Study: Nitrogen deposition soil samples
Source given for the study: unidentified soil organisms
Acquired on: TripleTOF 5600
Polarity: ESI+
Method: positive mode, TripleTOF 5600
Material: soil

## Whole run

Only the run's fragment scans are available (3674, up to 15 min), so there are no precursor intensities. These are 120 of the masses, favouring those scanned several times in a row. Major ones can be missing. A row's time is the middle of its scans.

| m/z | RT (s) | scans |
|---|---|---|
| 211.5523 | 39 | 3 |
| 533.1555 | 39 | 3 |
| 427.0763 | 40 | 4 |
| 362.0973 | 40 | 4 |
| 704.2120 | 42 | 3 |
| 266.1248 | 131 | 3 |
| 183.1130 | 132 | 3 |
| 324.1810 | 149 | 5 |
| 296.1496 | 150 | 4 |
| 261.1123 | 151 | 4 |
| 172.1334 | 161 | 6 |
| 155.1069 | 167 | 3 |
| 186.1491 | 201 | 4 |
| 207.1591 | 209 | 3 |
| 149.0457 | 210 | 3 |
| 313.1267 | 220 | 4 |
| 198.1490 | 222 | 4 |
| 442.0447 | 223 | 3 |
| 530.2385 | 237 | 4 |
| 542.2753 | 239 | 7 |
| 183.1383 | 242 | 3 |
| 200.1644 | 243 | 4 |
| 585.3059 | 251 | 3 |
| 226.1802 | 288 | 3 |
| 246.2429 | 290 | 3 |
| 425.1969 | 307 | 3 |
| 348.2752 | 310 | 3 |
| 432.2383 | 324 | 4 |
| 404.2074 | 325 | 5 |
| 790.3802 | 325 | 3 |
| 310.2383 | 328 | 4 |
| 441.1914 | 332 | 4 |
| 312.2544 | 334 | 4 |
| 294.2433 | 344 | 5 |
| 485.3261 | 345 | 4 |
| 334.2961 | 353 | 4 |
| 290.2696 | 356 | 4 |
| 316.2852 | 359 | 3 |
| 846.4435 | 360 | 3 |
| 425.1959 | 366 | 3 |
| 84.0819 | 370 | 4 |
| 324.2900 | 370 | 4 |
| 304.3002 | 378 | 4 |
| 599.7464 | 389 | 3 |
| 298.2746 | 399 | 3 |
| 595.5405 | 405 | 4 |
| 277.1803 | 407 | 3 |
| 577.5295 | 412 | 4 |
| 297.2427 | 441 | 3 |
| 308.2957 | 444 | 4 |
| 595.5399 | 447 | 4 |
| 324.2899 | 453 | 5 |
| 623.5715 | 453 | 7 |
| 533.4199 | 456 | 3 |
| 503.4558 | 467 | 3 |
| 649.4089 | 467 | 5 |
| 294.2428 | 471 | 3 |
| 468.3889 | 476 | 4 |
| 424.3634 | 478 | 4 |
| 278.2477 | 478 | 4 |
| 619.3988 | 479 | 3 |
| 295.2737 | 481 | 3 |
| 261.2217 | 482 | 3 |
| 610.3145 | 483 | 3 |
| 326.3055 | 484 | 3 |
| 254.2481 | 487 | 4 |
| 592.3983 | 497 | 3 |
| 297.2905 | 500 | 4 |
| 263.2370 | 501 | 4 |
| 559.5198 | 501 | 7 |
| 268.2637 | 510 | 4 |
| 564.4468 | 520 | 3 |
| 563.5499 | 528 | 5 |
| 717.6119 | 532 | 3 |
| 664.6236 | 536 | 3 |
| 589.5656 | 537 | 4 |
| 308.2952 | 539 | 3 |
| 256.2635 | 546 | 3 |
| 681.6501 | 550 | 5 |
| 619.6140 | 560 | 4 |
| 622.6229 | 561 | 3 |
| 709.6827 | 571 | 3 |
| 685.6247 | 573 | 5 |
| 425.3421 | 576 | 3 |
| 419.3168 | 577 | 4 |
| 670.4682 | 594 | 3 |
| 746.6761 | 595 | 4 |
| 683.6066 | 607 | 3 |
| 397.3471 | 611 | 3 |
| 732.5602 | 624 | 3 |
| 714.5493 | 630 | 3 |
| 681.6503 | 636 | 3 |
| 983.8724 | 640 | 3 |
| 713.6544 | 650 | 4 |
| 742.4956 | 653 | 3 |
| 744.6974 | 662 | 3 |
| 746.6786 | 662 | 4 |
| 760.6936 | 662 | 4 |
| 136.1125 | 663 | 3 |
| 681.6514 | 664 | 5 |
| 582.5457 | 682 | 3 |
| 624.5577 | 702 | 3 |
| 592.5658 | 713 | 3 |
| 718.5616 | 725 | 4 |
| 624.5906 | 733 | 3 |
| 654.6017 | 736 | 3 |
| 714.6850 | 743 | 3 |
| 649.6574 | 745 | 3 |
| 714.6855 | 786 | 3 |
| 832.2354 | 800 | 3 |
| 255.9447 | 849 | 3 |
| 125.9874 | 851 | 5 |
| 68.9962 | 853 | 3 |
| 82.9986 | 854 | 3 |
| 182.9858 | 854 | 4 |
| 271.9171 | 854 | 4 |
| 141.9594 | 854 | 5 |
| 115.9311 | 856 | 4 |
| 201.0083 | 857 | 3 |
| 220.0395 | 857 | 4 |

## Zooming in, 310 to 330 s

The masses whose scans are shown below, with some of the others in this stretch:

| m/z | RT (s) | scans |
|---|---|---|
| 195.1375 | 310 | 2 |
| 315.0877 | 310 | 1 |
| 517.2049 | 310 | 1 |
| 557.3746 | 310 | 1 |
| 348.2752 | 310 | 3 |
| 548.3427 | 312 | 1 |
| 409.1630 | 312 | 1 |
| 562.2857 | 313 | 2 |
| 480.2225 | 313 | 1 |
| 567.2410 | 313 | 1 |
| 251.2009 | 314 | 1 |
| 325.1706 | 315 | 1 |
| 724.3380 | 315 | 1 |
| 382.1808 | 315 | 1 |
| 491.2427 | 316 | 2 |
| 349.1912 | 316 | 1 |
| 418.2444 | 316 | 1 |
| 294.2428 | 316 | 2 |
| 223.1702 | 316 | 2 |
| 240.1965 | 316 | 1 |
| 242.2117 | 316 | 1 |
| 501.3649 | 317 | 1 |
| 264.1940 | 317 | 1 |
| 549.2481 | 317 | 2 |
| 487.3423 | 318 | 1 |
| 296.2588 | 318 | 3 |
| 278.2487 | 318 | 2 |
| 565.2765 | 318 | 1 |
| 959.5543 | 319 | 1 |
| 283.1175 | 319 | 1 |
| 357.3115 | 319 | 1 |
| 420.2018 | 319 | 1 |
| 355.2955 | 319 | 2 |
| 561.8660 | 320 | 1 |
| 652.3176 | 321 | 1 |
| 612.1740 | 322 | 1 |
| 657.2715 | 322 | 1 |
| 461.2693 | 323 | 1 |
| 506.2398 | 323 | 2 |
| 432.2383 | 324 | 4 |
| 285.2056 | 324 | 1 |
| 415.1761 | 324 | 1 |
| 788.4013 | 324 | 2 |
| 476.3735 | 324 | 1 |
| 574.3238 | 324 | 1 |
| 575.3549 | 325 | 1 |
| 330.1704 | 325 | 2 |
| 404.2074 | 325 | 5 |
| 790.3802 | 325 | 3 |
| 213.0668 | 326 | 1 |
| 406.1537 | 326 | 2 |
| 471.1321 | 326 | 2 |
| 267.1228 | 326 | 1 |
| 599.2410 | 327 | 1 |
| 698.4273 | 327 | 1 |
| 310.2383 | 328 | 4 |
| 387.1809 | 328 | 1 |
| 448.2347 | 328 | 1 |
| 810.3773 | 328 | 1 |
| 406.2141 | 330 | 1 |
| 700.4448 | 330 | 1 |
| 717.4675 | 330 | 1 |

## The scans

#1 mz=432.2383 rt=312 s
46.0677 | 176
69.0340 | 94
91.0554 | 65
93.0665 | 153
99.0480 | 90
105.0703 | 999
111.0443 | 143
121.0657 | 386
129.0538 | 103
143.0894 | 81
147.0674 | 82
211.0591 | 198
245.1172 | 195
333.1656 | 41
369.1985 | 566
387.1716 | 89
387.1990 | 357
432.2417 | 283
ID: Ion C24H34NO6+, likely [M+NH4]+ of C24H30O6; structure open. A better scan would help confirm this.
Peak formulas, by exact mass: 69.0340 = C4H5O+; 91.0554 = C7H7+; 105.0703 = C8H9+; 111.0443 = C6H7O2+; 121.0657 = C8H9O+; 129.0538 = C6H9O3+; 211.0591 = C10H11O5+; 245.1172 = C15H17O3+; 432.2417 = C24H34NO6+ (precursor)

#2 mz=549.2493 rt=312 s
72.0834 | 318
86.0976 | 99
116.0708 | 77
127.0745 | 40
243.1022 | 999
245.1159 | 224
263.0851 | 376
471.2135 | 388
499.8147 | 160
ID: [M+H]+ of C32H36O8, probably C=C1C(=O)OC2C1CCC(C)(O)C13C=CC(C)(C21)C1(C3)C(=O)OC2C3C(C)=CC(=O)C3=C(C)CC(OC(C)=O)C21.
Possible structures for C32H36O8 [M+H]+ (probability): 0.70 C=C1C(=O)OC2C1CCC(C)(O)C13C=CC(C)(C21)C1(C3)C(=O)OC2C3C(C)=CC(=O)C3=C(C)CC(OC(C)=O)C21; 0.30 something else
Peak formulas, by exact mass: 127.0745 = C7H11O2+; 243.1022 = C15H15O3+; 245.1159 = C15H17O3+; 263.0851 = C21H11+; 471.2135 = C30H31O5+ loss of C2H6O3

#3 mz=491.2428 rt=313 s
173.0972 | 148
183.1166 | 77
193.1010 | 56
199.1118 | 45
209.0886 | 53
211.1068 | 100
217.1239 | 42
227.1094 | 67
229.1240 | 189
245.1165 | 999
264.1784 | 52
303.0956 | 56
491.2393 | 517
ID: Ion C30H35O6+, likely [M+H]+ of C30H34O6; structure open. Likely class: Prenol lipids.
Peak formulas, by exact mass: 173.0972 = C12H13O+; 183.1166 = C14H15+; 193.1010 = C15H13+; 199.1118 = C14H15O+; 217.1239 = C14H17O2+; 227.1094 = C15H15O2+; 229.1240 = C15H17O2+; 245.1165 = C15H17O3+; 491.2393 = C30H35O6+ (precursor)

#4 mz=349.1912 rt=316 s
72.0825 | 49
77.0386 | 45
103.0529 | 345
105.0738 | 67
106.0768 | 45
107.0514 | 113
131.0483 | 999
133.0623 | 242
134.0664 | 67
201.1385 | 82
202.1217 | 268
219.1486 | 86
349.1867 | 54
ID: [M+H]+ of C22H24N2O2; best candidate, uncertain: O=C(C=Cc1ccccc1)NCCCCNC(=O)C=Cc1ccccc1.
Possible structures for C22H24N2O2 [M+H]+ (probability): 0.61 O=C(C=Cc1ccccc1)NCCCCNC(=O)C=Cc1ccccc1; 0.03 2-ethenyl-N-[4-[(2-ethenylbenzoyl)amino]butyl]benzamide, C=Cc1ccccc1C(=O)NCCCCNC(=O)c1ccccc1C=C; 0.36 something else
Peak formulas, by exact mass: 72.0825 = C4H10N+; 77.0386 = C6H5+; 131.0483 = C9H7O+; 201.1385 = C13H17N2+; 202.1217 = C13H16NO+; 219.1486 = C13H19N2O+

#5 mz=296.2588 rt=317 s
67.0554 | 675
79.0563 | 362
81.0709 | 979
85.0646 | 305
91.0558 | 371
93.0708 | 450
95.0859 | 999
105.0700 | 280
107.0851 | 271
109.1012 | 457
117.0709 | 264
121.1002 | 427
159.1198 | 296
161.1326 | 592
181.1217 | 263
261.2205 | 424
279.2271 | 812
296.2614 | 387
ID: Ion formula C18H34NO2+; adduct and structure open.
Peak formulas, by exact mass: 67.0554 = C5H7+; 81.0709 = C6H9+; 85.0646 = C5H9O+; 91.0558 = C7H7+; 93.0708 = C7H9+; 95.0859 = C7H11+; 105.0700 = C8H9+; 107.0851 = C8H11+; 109.1012 = C8H13+; 117.0709 = C9H9+; 121.1002 = C9H13+; 161.1326 = C12H17+; 181.1217 = C11H17O2+; 261.2205 = C18H29O+ loss of H2O + NH3; 296.2614 = C18H34NO2+ (precursor)

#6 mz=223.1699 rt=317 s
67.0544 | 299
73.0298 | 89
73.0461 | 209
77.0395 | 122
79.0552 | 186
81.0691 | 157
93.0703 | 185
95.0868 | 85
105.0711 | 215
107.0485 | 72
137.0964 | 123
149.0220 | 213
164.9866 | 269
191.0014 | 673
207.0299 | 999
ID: Best ion formula, uncertain: C14H23O2+. Much of the strong signal is not assigned to this ion.

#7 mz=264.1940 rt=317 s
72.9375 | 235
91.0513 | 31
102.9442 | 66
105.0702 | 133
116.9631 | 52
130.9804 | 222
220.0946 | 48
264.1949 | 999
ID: Ion formula C14H27NNaO2+; adduct and structure open. Another ion of the same compound would help confirm this.

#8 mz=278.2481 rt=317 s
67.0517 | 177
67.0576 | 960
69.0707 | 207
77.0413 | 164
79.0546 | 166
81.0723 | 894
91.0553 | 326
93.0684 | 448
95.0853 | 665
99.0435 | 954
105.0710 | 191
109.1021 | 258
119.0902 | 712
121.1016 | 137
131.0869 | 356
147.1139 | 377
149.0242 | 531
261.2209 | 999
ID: Ion formula C18H32NO+; adduct and structure open. Much of the strong signal is not assigned to this ion.

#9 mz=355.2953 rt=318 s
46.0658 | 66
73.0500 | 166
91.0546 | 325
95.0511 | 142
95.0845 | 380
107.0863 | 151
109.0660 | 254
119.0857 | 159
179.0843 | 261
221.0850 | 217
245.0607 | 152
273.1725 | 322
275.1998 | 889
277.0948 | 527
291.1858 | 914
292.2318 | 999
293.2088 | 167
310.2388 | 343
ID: Neutral losses: C2H7N to 310.2388. Low-mass fragments fit 107.0863 C8H11+, 91.0546 C7H7+, 46.0658 C2H8N+. Formula: undetermined. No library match.

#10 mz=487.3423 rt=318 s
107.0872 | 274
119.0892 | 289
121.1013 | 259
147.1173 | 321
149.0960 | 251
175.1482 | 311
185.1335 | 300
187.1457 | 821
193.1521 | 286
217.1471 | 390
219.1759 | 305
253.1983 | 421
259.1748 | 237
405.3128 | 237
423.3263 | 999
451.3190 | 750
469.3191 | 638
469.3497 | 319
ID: Ion formula C30H47O5+; adduct and structure open.
Peak formulas, by exact mass: 107.0872 = C8H11+; 121.1013 = C9H13+; 147.1173 = C11H15+; 149.0960 = C10H13O+; 175.1482 = C13H19+; 185.1335 = C14H17+; 219.1759 = C15H23O+; 405.3128 = C29H41O+; 423.3263 = C29H43O2+ loss of CH2O2 + H2O; 451.3190 = C30H43O3+ loss of 2 H2O

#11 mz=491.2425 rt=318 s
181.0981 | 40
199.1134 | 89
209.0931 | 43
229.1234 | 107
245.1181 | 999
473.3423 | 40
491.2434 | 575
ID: Ion C30H35O6+, likely [M+H]+ of C30H34O6; structure open. Likely class: Prenol lipids.
Peak formulas, by exact mass: 199.1134 = C14H15O+; 229.1234 = C15H17O2+; 245.1181 = C15H17O3+; 491.2434 = C30H35O6+ (precursor)

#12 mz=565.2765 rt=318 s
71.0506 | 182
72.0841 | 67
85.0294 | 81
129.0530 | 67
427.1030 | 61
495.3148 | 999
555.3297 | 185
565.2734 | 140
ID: Low-mass fragments fit 85.0294 C4H5O2+, 71.0506 C4H7O+. Formula candidates: C24H47NaO11P+ 0.11. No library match.

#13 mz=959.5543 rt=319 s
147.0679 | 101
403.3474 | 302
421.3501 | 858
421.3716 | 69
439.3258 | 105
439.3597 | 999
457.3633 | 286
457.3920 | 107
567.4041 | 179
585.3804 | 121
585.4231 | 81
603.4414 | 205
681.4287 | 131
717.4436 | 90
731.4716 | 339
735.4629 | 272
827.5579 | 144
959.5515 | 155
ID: [M+H]+ of C49H82O18; probably COC1C=C2C3CC(C)(C)CCC3(CO)C(O)CC2(C)C2(C)CCC3C(C)(C)C(OC4OC(COC5OC(CO)C(O)C(O)C5O)C(OC5OC(C)C(O)C(O)C5O)C(O)C4O)CCC3(C)C12 or a near isomer.
Peak formulas, by exact mass: 421.3716 = C27H49O3+; 439.3597 = C30H47O2+; 457.3920 = C27H53O5+; 567.4041 = C36H55O5+; 585.4231 = C29H61O11+; 681.4287 = C37H61O11+; 717.4436 = C37H65O13+; 731.4716 = C42H67O10+; 735.4629 = C41H67O11+; 827.5579 = C45H79O13+; 959.5515 = C49H83O18+ (precursor)

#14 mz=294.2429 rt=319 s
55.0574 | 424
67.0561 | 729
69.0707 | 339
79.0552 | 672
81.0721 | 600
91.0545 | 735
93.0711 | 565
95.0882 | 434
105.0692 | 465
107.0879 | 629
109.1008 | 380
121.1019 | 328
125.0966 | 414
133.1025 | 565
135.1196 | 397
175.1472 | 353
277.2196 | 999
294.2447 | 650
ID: Best ion formula, uncertain: C18H32NO2+.
Peak formulas, by exact mass: 69.0707 = C5H9+; 79.0552 = C6H7+; 91.0545 = C7H7+; 93.0711 = C7H9+; 105.0692 = C8H9+; 109.1008 = C8H13+; 121.1019 = C9H13+; 125.0966 = C8H13O+; 133.1025 = C10H13+; 175.1472 = C13H19+; 277.2196 = C18H29O2+ loss of NH3; 294.2447 = C18H32NO2+ (precursor)

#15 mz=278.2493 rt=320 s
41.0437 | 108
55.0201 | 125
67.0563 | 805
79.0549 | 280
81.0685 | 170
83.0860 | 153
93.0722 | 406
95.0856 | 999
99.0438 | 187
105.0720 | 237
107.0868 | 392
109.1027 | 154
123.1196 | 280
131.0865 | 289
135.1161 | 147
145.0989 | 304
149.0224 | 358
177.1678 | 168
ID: Best ion formula, uncertain: C18H32NO+. A better scan would help confirm this. Much of the strong signal is not assigned to this ion.

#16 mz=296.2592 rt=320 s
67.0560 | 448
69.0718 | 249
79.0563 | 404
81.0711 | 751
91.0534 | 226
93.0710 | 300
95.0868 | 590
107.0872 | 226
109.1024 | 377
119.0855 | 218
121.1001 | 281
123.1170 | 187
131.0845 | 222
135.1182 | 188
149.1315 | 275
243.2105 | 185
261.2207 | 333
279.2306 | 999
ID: Ion formula C18H34NO2+; adduct and structure open.
Peak formulas, by exact mass: 81.0711 = C6H9+; 91.0534 = C7H7+; 93.0710 = C7H9+; 95.0868 = C7H11+; 107.0872 = C8H11+; 109.1024 = C8H13+; 119.0855 = C9H11+; 121.1001 = C9H13+; 123.1170 = C9H15+; 131.0845 = C10H11+; 135.1182 = C10H15+; 149.1315 = C11H17+; 243.2105 = C18H27+ loss of 2 H2O + NH3; 261.2207 = C18H29O+ loss of H2O + NH3; 279.2306 = C18H31O2+ loss of NH3

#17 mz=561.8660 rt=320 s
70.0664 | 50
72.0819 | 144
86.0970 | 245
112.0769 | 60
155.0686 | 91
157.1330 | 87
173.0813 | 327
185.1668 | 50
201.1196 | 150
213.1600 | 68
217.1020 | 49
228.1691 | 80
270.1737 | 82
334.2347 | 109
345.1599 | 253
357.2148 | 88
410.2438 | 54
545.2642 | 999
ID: Low-mass fragments fit 86.0970 C5H12N+, 72.0819 C4H10N+, 70.0664 C4H8N+. Formula: undetermined. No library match.

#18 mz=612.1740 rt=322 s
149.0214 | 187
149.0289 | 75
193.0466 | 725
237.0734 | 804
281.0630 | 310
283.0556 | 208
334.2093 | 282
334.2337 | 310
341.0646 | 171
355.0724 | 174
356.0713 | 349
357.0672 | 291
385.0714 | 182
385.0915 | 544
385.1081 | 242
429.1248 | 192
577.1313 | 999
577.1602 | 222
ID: Best ion formula, uncertain: C30H30NO13+. A better scan would help confirm this.
Peak formulas, by exact mass: 341.0646 = C18H13O7+; 357.0672 = C11H17O13+; 385.0714 = C23H13O6+; 385.0915 = C20H17O8+; 385.1081 = C24H17O5+; 577.1313 = C30H25O12+ loss of H2O + NH3

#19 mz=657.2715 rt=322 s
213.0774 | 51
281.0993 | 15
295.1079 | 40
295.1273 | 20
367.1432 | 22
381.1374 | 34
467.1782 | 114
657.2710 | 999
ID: Ion C29H46NaO15+, likely [M+Na]+ of C29H46O15; structure open. Likely class: Carboxylic acids and derivatives. A better scan would help confirm this.
Possible structures for C29H46O15 [M+Na]+ (probability): 0.15 COC(=O)CC(C)OC(=O)CC(C)OC(=O)CC(C)OC(=O)CC(C)OC(=O)CC(C)OC(=O)CC(C)OC(=O)CC(C)O (in silico); 0.85 something else
Peak formulas, by exact mass: 213.0774 = C10H13O5+; 367.1432 = C18H23O8+; 657.2710 = C29H46NaO15+ (precursor)

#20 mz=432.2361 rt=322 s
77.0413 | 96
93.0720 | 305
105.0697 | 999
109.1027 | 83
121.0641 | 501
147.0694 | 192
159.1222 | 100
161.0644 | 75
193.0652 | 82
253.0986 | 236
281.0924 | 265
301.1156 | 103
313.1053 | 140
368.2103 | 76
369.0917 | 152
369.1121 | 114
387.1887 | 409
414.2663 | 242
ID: Ion formula C24H34NO6+; adduct and structure open. A better scan would help confirm this.
Peak formulas, by exact mass: 105.0697 = C8H9+; 109.1027 = C8H13+; 121.0641 = C8H9O+; 193.0652 = C14H9O+; 368.2103 = C19H30NO6+ loss of C5H4

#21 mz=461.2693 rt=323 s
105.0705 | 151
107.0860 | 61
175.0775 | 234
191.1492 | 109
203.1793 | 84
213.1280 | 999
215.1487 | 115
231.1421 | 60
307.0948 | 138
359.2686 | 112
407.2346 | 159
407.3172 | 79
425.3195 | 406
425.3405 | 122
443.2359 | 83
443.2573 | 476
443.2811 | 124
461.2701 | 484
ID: Neutral losses: H2O to 443.2573. Low-mass fragments fit 107.0860 C8H11+, 105.0705 C8H9+. Formula: undetermined. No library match.

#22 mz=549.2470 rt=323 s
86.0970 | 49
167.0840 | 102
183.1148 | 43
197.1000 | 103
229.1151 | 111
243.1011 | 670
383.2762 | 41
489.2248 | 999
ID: Ion C32H37O8+, likely [M+H]+ of C32H36O8; structure open.
Possible structures for C32H36O8 [M+H]+ (probability): 0.41 C=C1C(=O)OC2C1CCC(C)(O)C13C=CC(C)(C21)C1(C3)C(=O)OC2C3C(C)=CC(=O)C3=C(C)CC(OC(C)=O)C21; 0.59 something else
Peak formulas, by exact mass: 243.1011 = C15H15O3+; 383.2762 = C29H35+; 489.2248 = C30H33O6+ loss of C2H4O2

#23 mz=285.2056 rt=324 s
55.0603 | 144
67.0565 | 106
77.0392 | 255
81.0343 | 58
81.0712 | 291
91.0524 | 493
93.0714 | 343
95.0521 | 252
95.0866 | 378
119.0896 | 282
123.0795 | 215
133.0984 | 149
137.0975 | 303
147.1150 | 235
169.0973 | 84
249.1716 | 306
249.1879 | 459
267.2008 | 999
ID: Ion C16H29O4+, likely [M+H]+ of C16H28O4; structure open. Much of the strong signal is not assigned to this ion.

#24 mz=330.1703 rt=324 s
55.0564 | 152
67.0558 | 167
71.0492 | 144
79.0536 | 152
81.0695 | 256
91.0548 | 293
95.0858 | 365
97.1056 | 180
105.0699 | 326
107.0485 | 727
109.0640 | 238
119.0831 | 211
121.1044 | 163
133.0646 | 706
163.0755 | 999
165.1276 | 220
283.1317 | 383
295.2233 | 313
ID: [M+NH4]+ of C19H20O4; probably c1cc(OCC2CO2)ccc1Cc1ccc(OCC2CO2)cc1 or a near isomer.
Possible structures for C19H20O4 [M+NH4]+ (probability): 0.41 c1cc(OCC2CO2)ccc1Cc1ccc(OCC2CO2)cc1; 0.04 c1ccc(OCC2CO2)c(Cc2ccccc2OCC2CO2)c1; 0.55 something else
Peak formulas, by exact mass: 67.0558 = C5H7+; 71.0492 = C4H7O+; 79.0536 = C6H7+; 81.0695 = C6H9+; 91.0548 = C7H7+; 95.0858 = C7H11+; 105.0699 = C8H9+; 107.0485 = C7H7O+; 109.0640 = C7H9O+; 133.0646 = C9H9O+; 163.0755 = C10H11O2+; 165.1276 = C11H17O+; 283.1317 = C18H19O3+ loss of CH5NO

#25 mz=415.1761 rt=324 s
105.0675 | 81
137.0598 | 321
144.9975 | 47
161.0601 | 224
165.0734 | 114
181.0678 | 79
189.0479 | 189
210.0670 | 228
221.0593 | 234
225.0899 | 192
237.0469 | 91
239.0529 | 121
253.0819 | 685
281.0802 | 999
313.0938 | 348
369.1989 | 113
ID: Ion C23H27O7+, likely [M+H]+ of C23H26O7; structure open. A better scan would help confirm this.
Peak formulas, by exact mass: 137.0598 = C8H9O2+; 161.0601 = C10H9O2+; 221.0593 = C15H9O2+; 225.0899 = C15H13O2+; 281.0802 = C17H13O4+

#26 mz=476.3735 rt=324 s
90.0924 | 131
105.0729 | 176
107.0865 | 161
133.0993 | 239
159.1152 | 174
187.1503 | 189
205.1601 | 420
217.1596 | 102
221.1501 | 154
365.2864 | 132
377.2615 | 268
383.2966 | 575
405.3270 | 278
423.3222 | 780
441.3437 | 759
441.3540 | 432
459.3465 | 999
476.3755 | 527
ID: Ion formula C29H50NO4+; adduct and structure open.
Peak formulas, by exact mass: 90.0924 = C4H12NO+; 107.0865 = C8H11+; 187.1503 = C14H19+; 205.1601 = C14H21O+; 217.1596 = C15H21O+; 365.2864 = C26H37O+; 383.2966 = C26H39O2+; 459.3465 = C29H47O4+ loss of NH3; 476.3755 = C29H50NO4+ (precursor)

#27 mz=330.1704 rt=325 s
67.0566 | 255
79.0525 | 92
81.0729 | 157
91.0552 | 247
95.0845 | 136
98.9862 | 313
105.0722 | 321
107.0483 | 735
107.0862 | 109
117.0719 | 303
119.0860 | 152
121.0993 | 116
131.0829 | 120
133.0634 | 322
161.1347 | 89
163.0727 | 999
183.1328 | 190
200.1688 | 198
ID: Ion formula C19H24NO4+; adduct and structure open. A better scan would help confirm this. Much of the strong signal is not assigned to this ion.

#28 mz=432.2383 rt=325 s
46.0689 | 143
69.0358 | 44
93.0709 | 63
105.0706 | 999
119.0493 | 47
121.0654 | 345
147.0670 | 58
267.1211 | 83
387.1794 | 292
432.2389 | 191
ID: Best ion formula, uncertain: C24H34NO6+.
Peak formulas, by exact mass: 93.0709 = C7H9+; 105.0706 = C8H9+; 119.0493 = C8H7O+; 121.0654 = C8H9O+; 147.0670 = C6H11O4+; 267.1211 = C14H19O5+; 387.1794 = C22H27O6+ loss of C2H7N; 432.2389 = C24H34NO6+ (precursor)

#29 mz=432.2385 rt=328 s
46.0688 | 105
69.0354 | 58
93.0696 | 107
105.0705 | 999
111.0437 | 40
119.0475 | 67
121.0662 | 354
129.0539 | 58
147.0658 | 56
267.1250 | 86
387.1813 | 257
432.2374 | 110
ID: Best ion formula, uncertain: C24H34NO6+.
Peak formulas, by exact mass: 93.0696 = C7H9+; 105.0705 = C8H9+; 111.0437 = C6H7O2+; 121.0662 = C8H9O+; 129.0539 = C6H9O3+; 147.0658 = C6H11O4+; 267.1250 = C14H19O5+; 387.1813 = C22H27O6+ loss of C2H7N; 432.2374 = C24H34NO6+ (precursor)

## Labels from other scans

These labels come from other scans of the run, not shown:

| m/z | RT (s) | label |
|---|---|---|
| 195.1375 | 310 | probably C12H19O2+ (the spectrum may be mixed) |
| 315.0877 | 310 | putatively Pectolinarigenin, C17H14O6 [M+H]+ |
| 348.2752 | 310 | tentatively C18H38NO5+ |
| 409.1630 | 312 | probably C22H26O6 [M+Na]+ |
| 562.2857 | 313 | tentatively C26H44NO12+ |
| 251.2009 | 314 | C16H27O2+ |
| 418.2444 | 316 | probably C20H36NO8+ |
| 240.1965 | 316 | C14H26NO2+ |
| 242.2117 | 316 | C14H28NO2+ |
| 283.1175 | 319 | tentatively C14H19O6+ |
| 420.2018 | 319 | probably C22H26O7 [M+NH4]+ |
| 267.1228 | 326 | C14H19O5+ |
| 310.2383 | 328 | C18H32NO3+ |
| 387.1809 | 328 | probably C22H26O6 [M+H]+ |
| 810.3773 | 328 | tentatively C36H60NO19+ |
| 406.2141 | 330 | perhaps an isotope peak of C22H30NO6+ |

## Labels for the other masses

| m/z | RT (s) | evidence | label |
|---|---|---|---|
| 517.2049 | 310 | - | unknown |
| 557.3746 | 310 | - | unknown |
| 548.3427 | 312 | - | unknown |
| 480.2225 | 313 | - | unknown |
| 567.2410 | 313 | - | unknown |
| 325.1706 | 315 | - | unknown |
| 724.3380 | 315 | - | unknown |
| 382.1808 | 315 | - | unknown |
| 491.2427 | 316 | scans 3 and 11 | probably C30H34O6 [M+H]+ |
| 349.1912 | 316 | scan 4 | tentatively O=C(C=Cc1ccccc1)NCCCCNC(=O)C=Cc1ccccc1, C22H24N2O2 [M+H]+ |
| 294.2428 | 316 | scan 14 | tentatively C18H32NO2+ |
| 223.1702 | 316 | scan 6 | tentatively C14H23O2+ (the spectrum may be mixed) |
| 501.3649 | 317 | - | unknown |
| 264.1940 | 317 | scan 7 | probably C14H27NNaO2+ |
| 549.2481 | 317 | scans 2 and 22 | likely C=C1C(=O)OC2C1CCC(C)(O)C13C=CC(C)(C21)C1(C3)C(=O)OC2C3C(C)=CC(=O)C3=C(C)CC(OC(C)=O)C21, C32H36O8 [M+H]+ |
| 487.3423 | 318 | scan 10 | C30H47O5+ |
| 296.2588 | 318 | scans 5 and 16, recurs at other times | C18H34NO2+ (perhaps background, or a peak's tail) |
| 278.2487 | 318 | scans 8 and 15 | probably C18H32NO+ (the spectrum may be mixed) |
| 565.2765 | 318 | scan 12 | unknown |
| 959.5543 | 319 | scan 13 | likely COC1C=C2C3CC(C)(C)CCC3(CO)C(O)CC2(C)C2(C)CCC3C(C)(C)C(OC4OC(COC5OC(CO)C(O)C(O)C5O)C(OC5OC(C)C(O)C(O)C5O)C(O)C4O)CCC3(C)C12 or an isomer, C49H82O18 [M+H]+ |
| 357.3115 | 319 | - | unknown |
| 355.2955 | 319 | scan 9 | unknown |
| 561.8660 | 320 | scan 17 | unknown |
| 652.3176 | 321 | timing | probably [M+NH4]+ of the molecule that gives 657.2715 (C29H46O15) |
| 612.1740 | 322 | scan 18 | tentatively C30H30NO13+ |
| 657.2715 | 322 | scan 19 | probably C29H46O15 [M+Na]+ |
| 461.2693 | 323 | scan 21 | unknown |
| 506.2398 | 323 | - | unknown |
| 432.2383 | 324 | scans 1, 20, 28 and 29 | probably C24H30O6 [M+NH4]+ |
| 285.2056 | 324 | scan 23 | probably C16H28O4 [M+H]+ (the spectrum may be mixed) |
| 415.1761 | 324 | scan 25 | probably C23H26O7 [M+H]+ |
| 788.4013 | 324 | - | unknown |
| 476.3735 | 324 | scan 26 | C29H50NO4+ |
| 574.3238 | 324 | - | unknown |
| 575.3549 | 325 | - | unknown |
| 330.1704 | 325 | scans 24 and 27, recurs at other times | likely c1cc(OCC2CO2)ccc1Cc1ccc(OCC2CO2)cc1 or an isomer, C19H20O4 [M+NH4]+, usually a lab contaminant (perhaps background, or a peak's tail) |
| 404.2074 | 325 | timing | probably [M+NH4]+ of the molecule that gives 387.1809 (C22H26O6) |
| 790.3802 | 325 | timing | probably [2M+NH4]+ of the molecule that gives 387.1809 (C22H26O6) |
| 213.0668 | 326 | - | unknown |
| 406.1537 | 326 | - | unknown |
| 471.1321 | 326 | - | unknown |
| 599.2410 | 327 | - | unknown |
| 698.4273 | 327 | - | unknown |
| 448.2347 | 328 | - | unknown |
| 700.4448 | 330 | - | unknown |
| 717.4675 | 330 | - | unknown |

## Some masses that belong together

- At 322 s, 2 masses probably come from one molecule, C29H46O15: 657.2715 [M+Na]+ and 652.3176 [M+NH4]+.
- At 328 s, 3 masses probably come from one molecule, C22H26O6: 387.1809 [M+H]+, 404.2074 [M+NH4]+ and 790.3802 [2M+NH4]+.